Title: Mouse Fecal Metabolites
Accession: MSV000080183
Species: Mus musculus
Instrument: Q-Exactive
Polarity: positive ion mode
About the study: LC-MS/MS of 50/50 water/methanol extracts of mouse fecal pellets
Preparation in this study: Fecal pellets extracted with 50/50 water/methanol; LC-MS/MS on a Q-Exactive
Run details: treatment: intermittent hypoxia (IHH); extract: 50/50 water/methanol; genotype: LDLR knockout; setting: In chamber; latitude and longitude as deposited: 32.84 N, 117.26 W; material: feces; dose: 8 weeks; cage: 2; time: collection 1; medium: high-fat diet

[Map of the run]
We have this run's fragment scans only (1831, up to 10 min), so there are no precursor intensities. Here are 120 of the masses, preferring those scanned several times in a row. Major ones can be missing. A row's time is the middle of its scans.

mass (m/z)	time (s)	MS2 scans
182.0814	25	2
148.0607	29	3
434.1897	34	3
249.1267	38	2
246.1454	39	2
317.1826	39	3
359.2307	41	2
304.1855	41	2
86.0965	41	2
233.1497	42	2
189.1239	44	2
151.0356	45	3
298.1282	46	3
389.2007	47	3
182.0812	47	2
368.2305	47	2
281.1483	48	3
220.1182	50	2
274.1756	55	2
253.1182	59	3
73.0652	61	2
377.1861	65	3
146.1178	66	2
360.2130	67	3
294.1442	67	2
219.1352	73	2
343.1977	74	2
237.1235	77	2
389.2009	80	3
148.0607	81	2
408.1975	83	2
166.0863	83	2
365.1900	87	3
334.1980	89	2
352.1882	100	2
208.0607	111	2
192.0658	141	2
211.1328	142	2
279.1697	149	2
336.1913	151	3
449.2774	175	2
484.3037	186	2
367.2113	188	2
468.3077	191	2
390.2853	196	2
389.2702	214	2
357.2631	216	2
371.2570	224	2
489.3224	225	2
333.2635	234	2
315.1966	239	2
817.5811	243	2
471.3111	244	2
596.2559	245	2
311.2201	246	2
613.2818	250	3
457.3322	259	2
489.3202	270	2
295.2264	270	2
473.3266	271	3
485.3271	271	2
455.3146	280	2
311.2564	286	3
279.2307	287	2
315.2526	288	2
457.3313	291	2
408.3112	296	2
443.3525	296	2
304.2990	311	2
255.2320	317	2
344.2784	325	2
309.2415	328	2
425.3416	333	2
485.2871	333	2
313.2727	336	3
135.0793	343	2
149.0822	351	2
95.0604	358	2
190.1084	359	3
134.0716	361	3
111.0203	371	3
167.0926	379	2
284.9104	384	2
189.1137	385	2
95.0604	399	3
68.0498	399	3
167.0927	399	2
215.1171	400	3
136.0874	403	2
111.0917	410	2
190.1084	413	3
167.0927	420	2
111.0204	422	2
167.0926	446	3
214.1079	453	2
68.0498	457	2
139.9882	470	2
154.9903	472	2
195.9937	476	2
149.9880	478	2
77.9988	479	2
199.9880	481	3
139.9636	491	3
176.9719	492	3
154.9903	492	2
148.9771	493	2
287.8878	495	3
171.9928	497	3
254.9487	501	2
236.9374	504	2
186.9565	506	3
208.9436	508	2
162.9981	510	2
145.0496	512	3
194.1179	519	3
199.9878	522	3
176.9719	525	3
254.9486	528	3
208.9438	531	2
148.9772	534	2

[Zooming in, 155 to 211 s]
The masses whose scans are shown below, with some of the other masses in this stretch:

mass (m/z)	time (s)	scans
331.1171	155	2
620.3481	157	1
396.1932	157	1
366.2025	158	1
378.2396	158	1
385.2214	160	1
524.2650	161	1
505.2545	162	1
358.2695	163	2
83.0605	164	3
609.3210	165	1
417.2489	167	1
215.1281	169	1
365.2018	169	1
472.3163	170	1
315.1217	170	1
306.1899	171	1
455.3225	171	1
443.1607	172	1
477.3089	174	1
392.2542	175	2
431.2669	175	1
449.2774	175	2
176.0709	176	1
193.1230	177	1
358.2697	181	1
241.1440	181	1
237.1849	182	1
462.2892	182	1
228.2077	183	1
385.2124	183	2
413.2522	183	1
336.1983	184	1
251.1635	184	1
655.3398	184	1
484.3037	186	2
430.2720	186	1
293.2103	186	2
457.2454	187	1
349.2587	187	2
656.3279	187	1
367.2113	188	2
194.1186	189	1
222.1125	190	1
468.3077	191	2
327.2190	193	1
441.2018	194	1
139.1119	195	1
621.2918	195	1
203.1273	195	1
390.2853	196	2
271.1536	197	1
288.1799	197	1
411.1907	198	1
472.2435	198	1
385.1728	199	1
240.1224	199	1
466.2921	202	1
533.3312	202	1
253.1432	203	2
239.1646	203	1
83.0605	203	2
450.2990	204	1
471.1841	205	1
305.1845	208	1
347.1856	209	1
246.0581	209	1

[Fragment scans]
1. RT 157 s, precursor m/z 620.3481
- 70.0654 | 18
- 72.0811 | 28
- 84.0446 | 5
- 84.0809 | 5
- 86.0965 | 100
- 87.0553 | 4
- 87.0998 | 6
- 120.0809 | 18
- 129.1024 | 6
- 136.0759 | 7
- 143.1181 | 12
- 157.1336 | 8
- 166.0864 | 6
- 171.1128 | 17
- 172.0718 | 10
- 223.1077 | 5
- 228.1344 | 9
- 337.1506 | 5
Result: By mass alone: 120.0809 C8H10N+, 86.0965 C5H12N+, 84.0809 C5H10N+, 72.0811 C4H10N+, 70.0654 C4H8N+. Often a marker: 120.0809 (phenylalanine immonium), 86.0965 (leucine or isoleucine immonium), 70.0654 (proline immonium); isomers are possible.

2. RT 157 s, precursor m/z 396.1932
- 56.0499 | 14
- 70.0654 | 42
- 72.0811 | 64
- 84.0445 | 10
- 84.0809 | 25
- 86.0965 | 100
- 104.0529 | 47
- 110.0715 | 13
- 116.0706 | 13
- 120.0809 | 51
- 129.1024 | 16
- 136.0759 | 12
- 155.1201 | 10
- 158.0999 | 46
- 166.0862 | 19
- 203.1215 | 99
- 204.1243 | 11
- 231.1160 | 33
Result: By mass alone: 120.0809 C8H10N+, 116.0706 C5H10NO2+, 86.0965 C5H12N+, 84.0809 C5H10N+, 84.0445 C4H6NO+, 72.0811 C4H10N+, 70.0654 C4H8N+, 56.0499 C3H6N+. Often a marker: 120.0809 (phenylalanine immonium), 86.0965 (leucine or isoleucine immonium), 84.0809 (lysine or pipecolate immonium); isomers are possible. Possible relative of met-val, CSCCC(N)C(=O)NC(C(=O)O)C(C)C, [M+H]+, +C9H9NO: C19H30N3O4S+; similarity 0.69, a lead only.

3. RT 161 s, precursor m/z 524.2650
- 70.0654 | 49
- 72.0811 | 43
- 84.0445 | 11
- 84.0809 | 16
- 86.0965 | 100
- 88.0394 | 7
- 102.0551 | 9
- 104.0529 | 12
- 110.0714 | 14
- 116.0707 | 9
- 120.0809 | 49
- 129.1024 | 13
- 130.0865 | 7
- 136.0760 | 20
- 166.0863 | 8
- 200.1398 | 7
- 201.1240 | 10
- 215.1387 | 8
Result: By mass alone: 120.0809 C8H10N+, 116.0707 C5H10NO2+, 102.0551 C4H8NO2+, 88.0394 C3H6NO2+, 86.0965 C5H12N+, 84.0809 C5H10N+, 84.0445 C4H6NO+, 72.0811 C4H10N+, 70.0654 C4H8N+. Often a marker: 120.0809 (phenylalanine immonium), 86.0965 (leucine or isoleucine immonium), 84.0809 (lysine or pipecolate immonium); isomers are possible.

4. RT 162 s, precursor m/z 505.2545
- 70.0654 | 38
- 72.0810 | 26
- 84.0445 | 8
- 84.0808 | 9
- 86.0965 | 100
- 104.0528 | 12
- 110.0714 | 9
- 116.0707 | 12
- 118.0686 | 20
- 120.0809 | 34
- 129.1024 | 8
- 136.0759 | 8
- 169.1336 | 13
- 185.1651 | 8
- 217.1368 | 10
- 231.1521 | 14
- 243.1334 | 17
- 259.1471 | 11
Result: By mass alone: 120.0809 C8H10N+, 116.0707 C5H10NO2+, 86.0965 C5H12N+, 84.0808 C5H10N+, 84.0445 C4H6NO+, 72.0810 C4H10N+, 70.0654 C4H8N+. Often a marker: 120.0809 (phenylalanine immonium), 86.0965 (leucine or isoleucine immonium), 70.0654 (proline immonium); isomers are possible.

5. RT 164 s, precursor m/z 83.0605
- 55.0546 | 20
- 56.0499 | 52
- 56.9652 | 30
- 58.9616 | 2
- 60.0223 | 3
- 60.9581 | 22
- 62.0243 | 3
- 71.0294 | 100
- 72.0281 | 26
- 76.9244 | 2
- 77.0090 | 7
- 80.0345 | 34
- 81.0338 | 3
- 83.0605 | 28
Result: The ion is C4H7N2+. A better scan would help confirm this. Much of the strong signal is not assigned to this ion.

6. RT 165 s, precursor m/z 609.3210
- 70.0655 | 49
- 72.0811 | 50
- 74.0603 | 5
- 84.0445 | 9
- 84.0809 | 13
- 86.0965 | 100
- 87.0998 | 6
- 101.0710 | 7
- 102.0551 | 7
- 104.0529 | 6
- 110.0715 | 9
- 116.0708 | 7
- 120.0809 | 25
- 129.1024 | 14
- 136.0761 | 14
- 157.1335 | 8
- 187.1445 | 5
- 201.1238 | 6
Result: By mass alone: 120.0809 C8H10N+, 116.0708 C5H10NO2+, 102.0551 C4H8NO2+, 101.0710 C4H9N2O+, 86.0965 C5H12N+, 84.0809 C5H10N+, 84.0445 C4H6NO+, 74.0603 C3H8NO+, 72.0811 C4H10N+, 70.0655 C4H8N+. Often a marker: 120.0809 (phenylalanine immonium), 86.0965 (leucine or isoleucine immonium), 70.0655 (proline immonium); isomers are possible.

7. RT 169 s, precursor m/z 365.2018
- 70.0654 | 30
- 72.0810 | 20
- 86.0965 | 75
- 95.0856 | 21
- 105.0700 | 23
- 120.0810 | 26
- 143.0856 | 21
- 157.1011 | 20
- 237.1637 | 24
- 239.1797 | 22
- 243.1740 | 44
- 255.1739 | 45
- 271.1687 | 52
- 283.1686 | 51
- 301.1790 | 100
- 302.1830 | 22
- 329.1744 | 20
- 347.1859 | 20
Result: By mass alone: 157.1011 C12H13+, 143.0856 C11H11+, 120.0810 C8H10N+, 105.0700 C8H9+, 95.0856 C7H11+, 86.0965 C5H12N+, 72.0810 C4H10N+, 70.0654 C4H8N+. Often a marker: 120.0810 (phenylalanine immonium), 86.0965 (leucine or isoleucine immonium), 70.0654 (proline immonium); isomers are possible.

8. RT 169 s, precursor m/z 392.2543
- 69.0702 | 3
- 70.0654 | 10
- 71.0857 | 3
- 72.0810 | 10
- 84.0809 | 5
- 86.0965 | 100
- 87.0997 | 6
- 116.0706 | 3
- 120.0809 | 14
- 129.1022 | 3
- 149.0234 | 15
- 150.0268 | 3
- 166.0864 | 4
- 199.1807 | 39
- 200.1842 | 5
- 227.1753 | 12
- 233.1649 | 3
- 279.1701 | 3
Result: [M+H]+ of C21H33N3O4; a weak lead is Leu-Leu-Phe, CC(C)CC(N)C(=O)NC(CC(C)C)C(=O)NC(Cc1ccccc1)C(=O)O or something close to it. (p = 0.52).
Peaks: 70.0654 C4H8N+; 72.0810 C4H10N+; 84.0809 C5H10N+; 86.0965 C5H12N+; 120.0809 C8H10N+; 149.0234 C8H5O3+; 199.1807 C11H23N2O+; 227.1753 C12H23N2O2+
Possible structures for C21H33N3O4 [M+H]+ (probability): Leu-Leu-Phe, CC(C)CC(N)C(=O)NC(CC(C)C)C(=O)NC(Cc1ccccc1)C(=O)O: 0.21; Ile-Leu-Phe, CCC(C)C(N)C(=O)NC(CC(C)C)C(=O)NC(Cc1ccccc1)C(=O)O: 0.05; Leu-Ile-Phe, CCC(C)C(NC(=O)C(N)CC(C)C)C(=O)NC(Cc1ccccc1)C(=O)O: 0.05; Ile-Ile-Phe, CCC(C)C(N)C(=O)NC(C(=O)NC(Cc1ccccc1)C(=O)O)C(C)CC: 0.04; none of these: 0.65

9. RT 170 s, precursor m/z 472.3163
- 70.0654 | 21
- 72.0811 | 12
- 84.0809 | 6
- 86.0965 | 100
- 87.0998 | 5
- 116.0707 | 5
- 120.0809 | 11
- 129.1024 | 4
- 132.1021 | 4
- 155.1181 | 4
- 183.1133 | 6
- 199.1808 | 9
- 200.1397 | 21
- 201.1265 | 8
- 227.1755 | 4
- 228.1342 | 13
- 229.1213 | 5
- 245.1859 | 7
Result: C22H42N5O6+; most likely C22H41N5O6 as [M+H]+. No structure assigned. (p = 0.90).
Peaks: 70.0654 C4H8N+; 72.0811 C4H10N+; 84.0809 C5H10N+; 86.0965 C5H12N+; 116.0707 C5H10NO2+; 120.0809 C8H10N+; 129.1024 C6H13N2O+; 132.1021 C6H14NO2+; 155.1181 C8H15N2O+; 183.1133 C9H15N2O2+; 199.1808 C11H23N2O+; 200.1397 C9H18N3O2+; 201.1265 C14H17O+; 228.1342 C10H18N3O3+; 245.1859 C12H25N2O3+

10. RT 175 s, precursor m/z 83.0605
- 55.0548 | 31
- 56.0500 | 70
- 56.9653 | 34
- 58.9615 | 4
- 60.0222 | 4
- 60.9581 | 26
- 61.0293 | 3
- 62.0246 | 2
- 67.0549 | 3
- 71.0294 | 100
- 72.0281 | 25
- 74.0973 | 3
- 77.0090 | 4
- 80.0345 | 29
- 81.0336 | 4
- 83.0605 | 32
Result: The ion is C4H7N2+. A better scan would help confirm this. Much of the strong signal is not assigned to this ion.

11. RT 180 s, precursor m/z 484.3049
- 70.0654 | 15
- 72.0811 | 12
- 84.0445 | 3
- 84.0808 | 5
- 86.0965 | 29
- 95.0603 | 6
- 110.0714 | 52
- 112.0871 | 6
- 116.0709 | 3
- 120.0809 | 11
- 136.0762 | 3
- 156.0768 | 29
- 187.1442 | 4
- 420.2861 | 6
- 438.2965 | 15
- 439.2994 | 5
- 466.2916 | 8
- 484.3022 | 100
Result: By mass alone: 120.0809 C8H10N+, 116.0709 C5H10NO2+, 95.0603 C5H7N2+, 86.0965 C5H12N+, 84.0808 C5H10N+, 84.0445 C4H6NO+, 72.0811 C4H10N+, 70.0654 C4H8N+. Often a marker: 120.0809 (phenylalanine immonium), 86.0965 (leucine or isoleucine immonium), 70.0654 (proline immonium); isomers are possible. Ranked ion formulas (unconfirmed): C24H42N3O7+, score 0.15.

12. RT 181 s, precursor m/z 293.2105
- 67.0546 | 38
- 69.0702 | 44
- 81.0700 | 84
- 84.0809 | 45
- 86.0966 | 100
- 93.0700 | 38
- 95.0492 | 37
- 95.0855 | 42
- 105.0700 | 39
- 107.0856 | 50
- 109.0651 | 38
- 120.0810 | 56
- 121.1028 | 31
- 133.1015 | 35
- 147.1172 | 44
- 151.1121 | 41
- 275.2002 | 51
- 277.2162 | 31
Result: Losses from the precursor: H2O to 275.2002. By mass alone: 147.1172 C11H15+, 133.1015 C10H13+, 107.0856 C8H11+, 105.0700 C8H9+, 95.0855 C7H11+, 93.0700 C7H9+, 86.0966 C5H12N+, 84.0809 C5H10N+, 81.0700 C6H9+, 69.0702 C5H9+, 67.0546 C5H7+. Often a marker: 86.0966 (leucine or isoleucine immonium), 84.0809 (lysine or pipecolate immonium); isomers are possible.

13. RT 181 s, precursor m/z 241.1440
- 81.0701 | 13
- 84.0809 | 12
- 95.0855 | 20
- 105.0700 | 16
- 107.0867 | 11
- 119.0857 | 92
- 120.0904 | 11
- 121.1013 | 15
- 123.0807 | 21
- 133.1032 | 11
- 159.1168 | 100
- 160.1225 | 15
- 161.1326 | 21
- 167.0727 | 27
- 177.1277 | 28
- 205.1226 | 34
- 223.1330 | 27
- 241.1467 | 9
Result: Losses from the precursor: H2O to 223.1330, 2 H2O to 205.1226, CH2O2 + H2O to 177.1277, C6H10O4 to 95.0855. By mass alone: 161.1326 C12H17+, 119.0857 C9H11+, 107.0867 C8H11+, 105.0700 C8H9+, 95.0855 C7H11+, 84.0809 C5H10N+, 81.0701 C6H9+.

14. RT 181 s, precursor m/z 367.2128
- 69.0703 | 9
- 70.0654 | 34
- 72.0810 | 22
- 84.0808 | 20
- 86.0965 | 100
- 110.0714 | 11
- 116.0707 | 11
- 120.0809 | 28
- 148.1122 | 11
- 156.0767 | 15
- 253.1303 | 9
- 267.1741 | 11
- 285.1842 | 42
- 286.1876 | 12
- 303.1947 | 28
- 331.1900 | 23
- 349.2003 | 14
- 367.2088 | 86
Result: By mass alone: 148.1122 C10H14N+, 120.0809 C8H10N+, 116.0707 C5H10NO2+, 86.0965 C5H12N+, 84.0808 C5H10N+, 72.0810 C4H10N+, 70.0654 C4H8N+, 69.0703 C5H9+. Often a marker: 120.0809 (phenylalanine immonium), 86.0965 (leucine or isoleucine immonium), 84.0808 (lysine or pipecolate immonium); isomers are possible. Ranked ion formulas (unconfirmed): C21H27N4O2+, score 0.32.

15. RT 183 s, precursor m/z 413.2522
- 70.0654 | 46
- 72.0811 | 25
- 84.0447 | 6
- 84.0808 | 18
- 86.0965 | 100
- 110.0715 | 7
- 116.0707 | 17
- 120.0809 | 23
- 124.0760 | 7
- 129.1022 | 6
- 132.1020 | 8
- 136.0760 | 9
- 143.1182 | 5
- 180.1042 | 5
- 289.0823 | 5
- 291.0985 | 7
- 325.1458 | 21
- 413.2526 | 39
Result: By mass alone: 120.0809 C8H10N+, 116.0707 C5H10NO2+, 86.0965 C5H12N+, 84.0808 C5H10N+, 84.0447 C4H6NO+, 72.0811 C4H10N+, 70.0654 C4H8N+. Often a marker: 120.0809 (phenylalanine immonium), 86.0965 (leucine or isoleucine immonium), 84.0808 (lysine or pipecolate immonium); isomers are possible.

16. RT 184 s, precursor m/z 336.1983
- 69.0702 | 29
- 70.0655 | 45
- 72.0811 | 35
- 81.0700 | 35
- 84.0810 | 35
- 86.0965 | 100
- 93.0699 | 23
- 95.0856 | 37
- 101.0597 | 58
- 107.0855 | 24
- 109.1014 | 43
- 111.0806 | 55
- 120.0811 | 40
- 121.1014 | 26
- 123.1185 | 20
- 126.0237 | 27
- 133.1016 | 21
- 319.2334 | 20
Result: By mass alone: 133.1016 C10H13+, 120.0811 C8H10N+, 109.1014 C8H13+, 107.0855 C8H11+, 95.0856 C7H11+, 93.0699 C7H9+, 86.0965 C5H12N+, 84.0810 C5H10N+, 81.0700 C6H9+, 72.0811 C4H10N+, 70.0655 C4H8N+, 69.0702 C5H9+. Often a marker: 120.0811 (phenylalanine immonium), 86.0965 (leucine or isoleucine immonium), 84.0810 (lysine or pipecolate immonium); isomers are possible. Ranked ion formulas (unconfirmed): C22H26NO2+, score 0.17.

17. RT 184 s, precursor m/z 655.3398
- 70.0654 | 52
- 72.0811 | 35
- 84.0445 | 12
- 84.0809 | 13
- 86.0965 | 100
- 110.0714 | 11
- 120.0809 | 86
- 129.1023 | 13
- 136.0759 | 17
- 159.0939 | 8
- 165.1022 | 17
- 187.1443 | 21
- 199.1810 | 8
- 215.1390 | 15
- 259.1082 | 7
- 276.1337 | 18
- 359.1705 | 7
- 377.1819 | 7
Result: C33H47N6O8+; most likely C33H46N6O8 as [M+H]+. No structure assigned. A better scan would help confirm this. (p = 0.77).
Peaks: 70.0654 C4H8N+; 72.0811 C4H10N+; 84.0445 C4H6NO+; 84.0809 C5H10N+; 86.0965 C5H12N+; 110.0714 C5H8N3+; 120.0809 C8H10N+; 129.1023 C6H13N2O+; 136.0759 C8H10NO+; 165.1022 C9H13N2O+; 187.1443 C9H19N2O2+; 199.1810 C11H23N2O+; 215.1390 C10H19N2O3+; 259.1082 C14H15N2O3+; 276.1337 C14H18N3O3+; 377.1819 C18H25N4O5+

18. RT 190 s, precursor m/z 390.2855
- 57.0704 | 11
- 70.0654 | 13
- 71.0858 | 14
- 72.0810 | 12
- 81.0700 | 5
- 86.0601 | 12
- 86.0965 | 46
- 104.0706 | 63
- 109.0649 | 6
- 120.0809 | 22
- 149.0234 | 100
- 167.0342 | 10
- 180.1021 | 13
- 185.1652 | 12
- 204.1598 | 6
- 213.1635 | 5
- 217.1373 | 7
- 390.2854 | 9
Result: Ion formula probably C20H40NO6+. This ion alone may not settle the call. (p = 0.87).
Peaks: 57.0704 C4H9+; 70.0654 C4H8N+; 71.0858 C5H11+; 72.0810 C4H10N+; 81.0700 C6H9+; 86.0601 C4H8NO+; 86.0965 C5H12N+; 104.0706 C4H10NO2+; 109.0649 C7H9O+; 120.0809 C8H10N+; 149.0234 C8H5O3+; 167.0342 C8H7O4+; 180.1021 C10H14NO2+; 204.1598 C10H22NO3+; 213.1635 C16H21+; 390.2854 precursor

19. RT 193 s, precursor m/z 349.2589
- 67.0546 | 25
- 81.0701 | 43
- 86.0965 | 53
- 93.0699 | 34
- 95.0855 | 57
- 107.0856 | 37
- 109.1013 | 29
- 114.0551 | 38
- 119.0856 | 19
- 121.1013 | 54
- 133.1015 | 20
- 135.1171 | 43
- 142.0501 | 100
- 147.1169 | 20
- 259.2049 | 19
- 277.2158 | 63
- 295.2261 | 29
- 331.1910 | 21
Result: Losses from the precursor: 3 H2O to 295.2261. By mass alone: 147.1169 C11H15+, 142.0501 C6H8NO3+, 135.1171 C10H15+, 133.1015 C10H13+, 119.0856 C9H11+, 114.0551 C5H8NO2+, 109.1013 C8H13+, 107.0856 C8H11+, 95.0855 C7H11+, 93.0699 C7H9+, 86.0965 C5H12N+, 81.0701 C6H9+, 67.0546 C5H7+. Often a marker: 86.0965 (leucine or isoleucine immonium); isomers are possible.

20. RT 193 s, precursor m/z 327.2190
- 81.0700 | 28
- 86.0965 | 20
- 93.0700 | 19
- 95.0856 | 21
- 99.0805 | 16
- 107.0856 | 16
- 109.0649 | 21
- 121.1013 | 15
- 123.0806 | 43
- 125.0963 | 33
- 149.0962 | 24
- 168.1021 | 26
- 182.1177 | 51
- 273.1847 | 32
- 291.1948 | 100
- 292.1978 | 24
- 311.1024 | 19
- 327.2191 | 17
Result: By mass alone: 107.0856 C8H11+, 95.0856 C7H11+, 93.0700 C7H9+, 86.0965 C5H12N+, 81.0700 C6H9+. Often a marker: 86.0965 (leucine or isoleucine immonium); isomers are possible.

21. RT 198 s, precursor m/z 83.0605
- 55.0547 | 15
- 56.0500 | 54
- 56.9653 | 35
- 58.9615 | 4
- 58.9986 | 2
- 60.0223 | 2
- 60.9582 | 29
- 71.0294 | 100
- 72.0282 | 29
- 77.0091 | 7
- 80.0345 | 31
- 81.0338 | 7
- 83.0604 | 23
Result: The ion is C4H7N2+. A better scan would help confirm this. Much of the strong signal is not assigned to this ion.

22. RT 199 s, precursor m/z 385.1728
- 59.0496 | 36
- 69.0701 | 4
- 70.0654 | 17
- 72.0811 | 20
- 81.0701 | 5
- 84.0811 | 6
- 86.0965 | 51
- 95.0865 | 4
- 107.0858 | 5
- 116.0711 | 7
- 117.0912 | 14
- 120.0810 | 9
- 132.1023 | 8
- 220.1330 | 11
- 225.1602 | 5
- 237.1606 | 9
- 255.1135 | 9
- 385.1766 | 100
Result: By mass alone: 120.0810 C8H10N+, 116.0711 C5H10NO2+, 107.0858 C8H11+, 95.0865 C7H11+, 86.0965 C5H12N+, 84.0811 C5H10N+, 81.0701 C6H9+, 72.0811 C4H10N+, 70.0654 C4H8N+, 69.0701 C5H9+, 59.0496 C3H7O+. Often a marker: 120.0810 (phenylalanine immonium), 86.0965 (leucine or isoleucine immonium), 70.0654 (proline immonium); isomers are possible.

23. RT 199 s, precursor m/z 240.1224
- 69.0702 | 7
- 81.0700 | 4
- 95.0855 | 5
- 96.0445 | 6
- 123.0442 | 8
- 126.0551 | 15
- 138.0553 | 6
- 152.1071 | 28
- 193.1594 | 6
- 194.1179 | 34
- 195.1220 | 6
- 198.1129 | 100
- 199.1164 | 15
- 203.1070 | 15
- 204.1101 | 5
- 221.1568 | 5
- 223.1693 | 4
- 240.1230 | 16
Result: C12H18NO4+; most likely C12H17NO4 as [M+H]+. No structure assigned. (p = 0.78).
Peaks: 69.0702 C5H9+; 95.0855 C7H11+; 96.0445 C5H6NO+; 123.0442 C7H7O2+; 126.0551 C6H8NO2+; 138.0553 C7H8NO2+; 152.1071 C9H14NO+ (C3H4O3 lost); 194.1179 C11H16NO2+ (CH2O2 lost); 198.1129 C10H16NO3+ (C2H2O lost); 240.1230 precursor

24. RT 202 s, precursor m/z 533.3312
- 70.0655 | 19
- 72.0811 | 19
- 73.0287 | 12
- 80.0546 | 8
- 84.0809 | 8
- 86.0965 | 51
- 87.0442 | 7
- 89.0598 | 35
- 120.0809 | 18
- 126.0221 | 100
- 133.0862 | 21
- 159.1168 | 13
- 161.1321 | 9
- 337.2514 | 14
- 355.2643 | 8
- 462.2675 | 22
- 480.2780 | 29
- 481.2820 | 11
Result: By mass alone: 159.1168 C12H15+, 120.0809 C8H10N+, 89.0598 C4H9O2+, 87.0442 C4H7O2+, 86.0965 C5H12N+, 84.0809 C5H10N+, 73.0287 C3H5O2+, 72.0811 C4H10N+, 70.0655 C4H8N+. Often a marker: 120.0809 (phenylalanine immonium), 89.0598 (polyethylene glycol unit), 86.0965 (leucine or isoleucine immonium); isomers are possible.

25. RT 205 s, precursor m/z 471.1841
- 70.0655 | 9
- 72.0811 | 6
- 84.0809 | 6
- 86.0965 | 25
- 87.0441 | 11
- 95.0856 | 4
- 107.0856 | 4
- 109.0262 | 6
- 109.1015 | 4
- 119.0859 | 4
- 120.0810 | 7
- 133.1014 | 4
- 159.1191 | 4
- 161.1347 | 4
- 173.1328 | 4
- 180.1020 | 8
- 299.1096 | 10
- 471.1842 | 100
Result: By mass alone: 173.1328 C13H17+, 133.1014 C10H13+, 120.0810 C8H10N+, 119.0859 C9H11+, 109.1015 C8H13+, 107.0856 C8H11+, 95.0856 C7H11+, 87.0441 C4H7O2+, 86.0965 C5H12N+, 84.0809 C5H10N+, 72.0811 C4H10N+, 70.0655 C4H8N+. Often a marker: 120.0810 (phenylalanine immonium), 86.0965 (leucine or isoleucine immonium), 84.0809 (lysine or pipecolate immonium); isomers are possible.

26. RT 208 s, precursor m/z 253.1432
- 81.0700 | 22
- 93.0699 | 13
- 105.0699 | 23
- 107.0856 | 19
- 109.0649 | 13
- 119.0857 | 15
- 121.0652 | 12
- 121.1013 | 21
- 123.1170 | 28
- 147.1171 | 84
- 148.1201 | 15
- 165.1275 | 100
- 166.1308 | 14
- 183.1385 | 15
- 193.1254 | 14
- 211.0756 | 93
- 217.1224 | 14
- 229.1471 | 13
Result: Ion formula probably C14H21O4+. A better scan would help confirm this. (p = 0.83).
Peaks: 81.0700 C6H9+; 93.0699 C7H9+; 105.0699 C8H9+; 107.0856 C8H11+; 109.0649 C7H9O+; 119.0857 C9H11+; 121.0652 C8H9O+; 123.1170 C9H15+; 147.1171 C11H15+; 165.1275 C11H17O+ (C3H4O3 lost); 183.1385 C11H19O2+ (C3H2O2 lost); 217.1224 C14H17O2+ (2 H2O lost)

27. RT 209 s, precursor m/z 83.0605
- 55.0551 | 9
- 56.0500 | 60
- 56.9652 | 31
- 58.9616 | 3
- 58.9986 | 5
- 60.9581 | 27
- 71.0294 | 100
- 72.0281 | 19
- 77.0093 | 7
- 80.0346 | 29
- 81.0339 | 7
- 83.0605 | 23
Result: The ion is C4H7N2+. A better scan would help confirm this. Much of the strong signal is not assigned to this ion.

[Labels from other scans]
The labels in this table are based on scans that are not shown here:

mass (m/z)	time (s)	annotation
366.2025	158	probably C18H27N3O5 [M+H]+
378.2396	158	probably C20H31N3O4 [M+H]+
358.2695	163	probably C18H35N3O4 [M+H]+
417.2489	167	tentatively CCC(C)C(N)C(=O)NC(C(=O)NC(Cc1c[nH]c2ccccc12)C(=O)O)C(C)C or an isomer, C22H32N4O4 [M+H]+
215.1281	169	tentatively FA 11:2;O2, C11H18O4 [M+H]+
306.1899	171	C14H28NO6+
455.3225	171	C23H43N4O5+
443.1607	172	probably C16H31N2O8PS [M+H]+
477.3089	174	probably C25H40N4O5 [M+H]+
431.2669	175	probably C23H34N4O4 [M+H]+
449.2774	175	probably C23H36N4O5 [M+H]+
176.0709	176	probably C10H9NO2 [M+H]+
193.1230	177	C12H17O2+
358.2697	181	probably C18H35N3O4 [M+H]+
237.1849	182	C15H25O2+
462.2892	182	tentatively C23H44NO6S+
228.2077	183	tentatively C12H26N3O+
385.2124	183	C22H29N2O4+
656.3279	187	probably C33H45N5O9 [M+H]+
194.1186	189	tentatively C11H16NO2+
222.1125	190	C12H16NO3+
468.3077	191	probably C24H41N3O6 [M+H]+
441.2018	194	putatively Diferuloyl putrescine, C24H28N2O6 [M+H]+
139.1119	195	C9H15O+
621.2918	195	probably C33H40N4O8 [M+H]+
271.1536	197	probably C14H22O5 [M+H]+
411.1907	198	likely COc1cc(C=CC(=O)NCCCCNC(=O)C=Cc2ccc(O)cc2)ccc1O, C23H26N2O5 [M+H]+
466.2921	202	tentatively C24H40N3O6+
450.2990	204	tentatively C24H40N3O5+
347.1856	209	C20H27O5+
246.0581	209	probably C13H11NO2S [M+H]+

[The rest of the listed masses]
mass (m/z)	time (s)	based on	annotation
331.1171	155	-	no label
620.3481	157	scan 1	no label
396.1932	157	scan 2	no label
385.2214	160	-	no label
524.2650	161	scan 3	no label
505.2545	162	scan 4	no label
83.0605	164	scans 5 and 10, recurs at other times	probably C4H7N2+ (the spectrum may be mixed) (perhaps background, or a peak's tail)
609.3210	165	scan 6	no label
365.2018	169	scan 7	no label
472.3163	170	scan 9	probably C22H41N5O6 [M+H]+
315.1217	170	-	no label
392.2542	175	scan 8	tentatively Leu-Leu-Phe or an isomer, C21H33N3O4 [M+H]+
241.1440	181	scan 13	no label
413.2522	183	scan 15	no label
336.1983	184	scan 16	no label
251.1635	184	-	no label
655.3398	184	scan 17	probably C33H46N6O8 [M+H]+
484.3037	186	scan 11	no label
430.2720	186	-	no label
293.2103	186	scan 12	no label
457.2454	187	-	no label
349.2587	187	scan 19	no label
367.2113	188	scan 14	no label
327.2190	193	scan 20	no label
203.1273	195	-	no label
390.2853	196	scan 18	tentatively C20H40NO6+
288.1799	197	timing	probably [M+NH4]+ of the molecule that gives 271.1536 (C14H22O5)
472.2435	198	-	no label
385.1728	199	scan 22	no label
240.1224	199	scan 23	probably C12H17NO4 [M+H]+
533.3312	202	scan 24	no label
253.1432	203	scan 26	tentatively C14H21O4+
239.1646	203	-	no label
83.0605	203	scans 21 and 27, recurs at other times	probably C4H7N2+ (the spectrum may be mixed) (perhaps background, or a peak's tail)
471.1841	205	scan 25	no label
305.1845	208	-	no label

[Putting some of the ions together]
- At 197 s, 2 masses probably come from one molecule, C14H22O5: 271.1536 [M+H]+ and 288.1799 [M+NH4]+.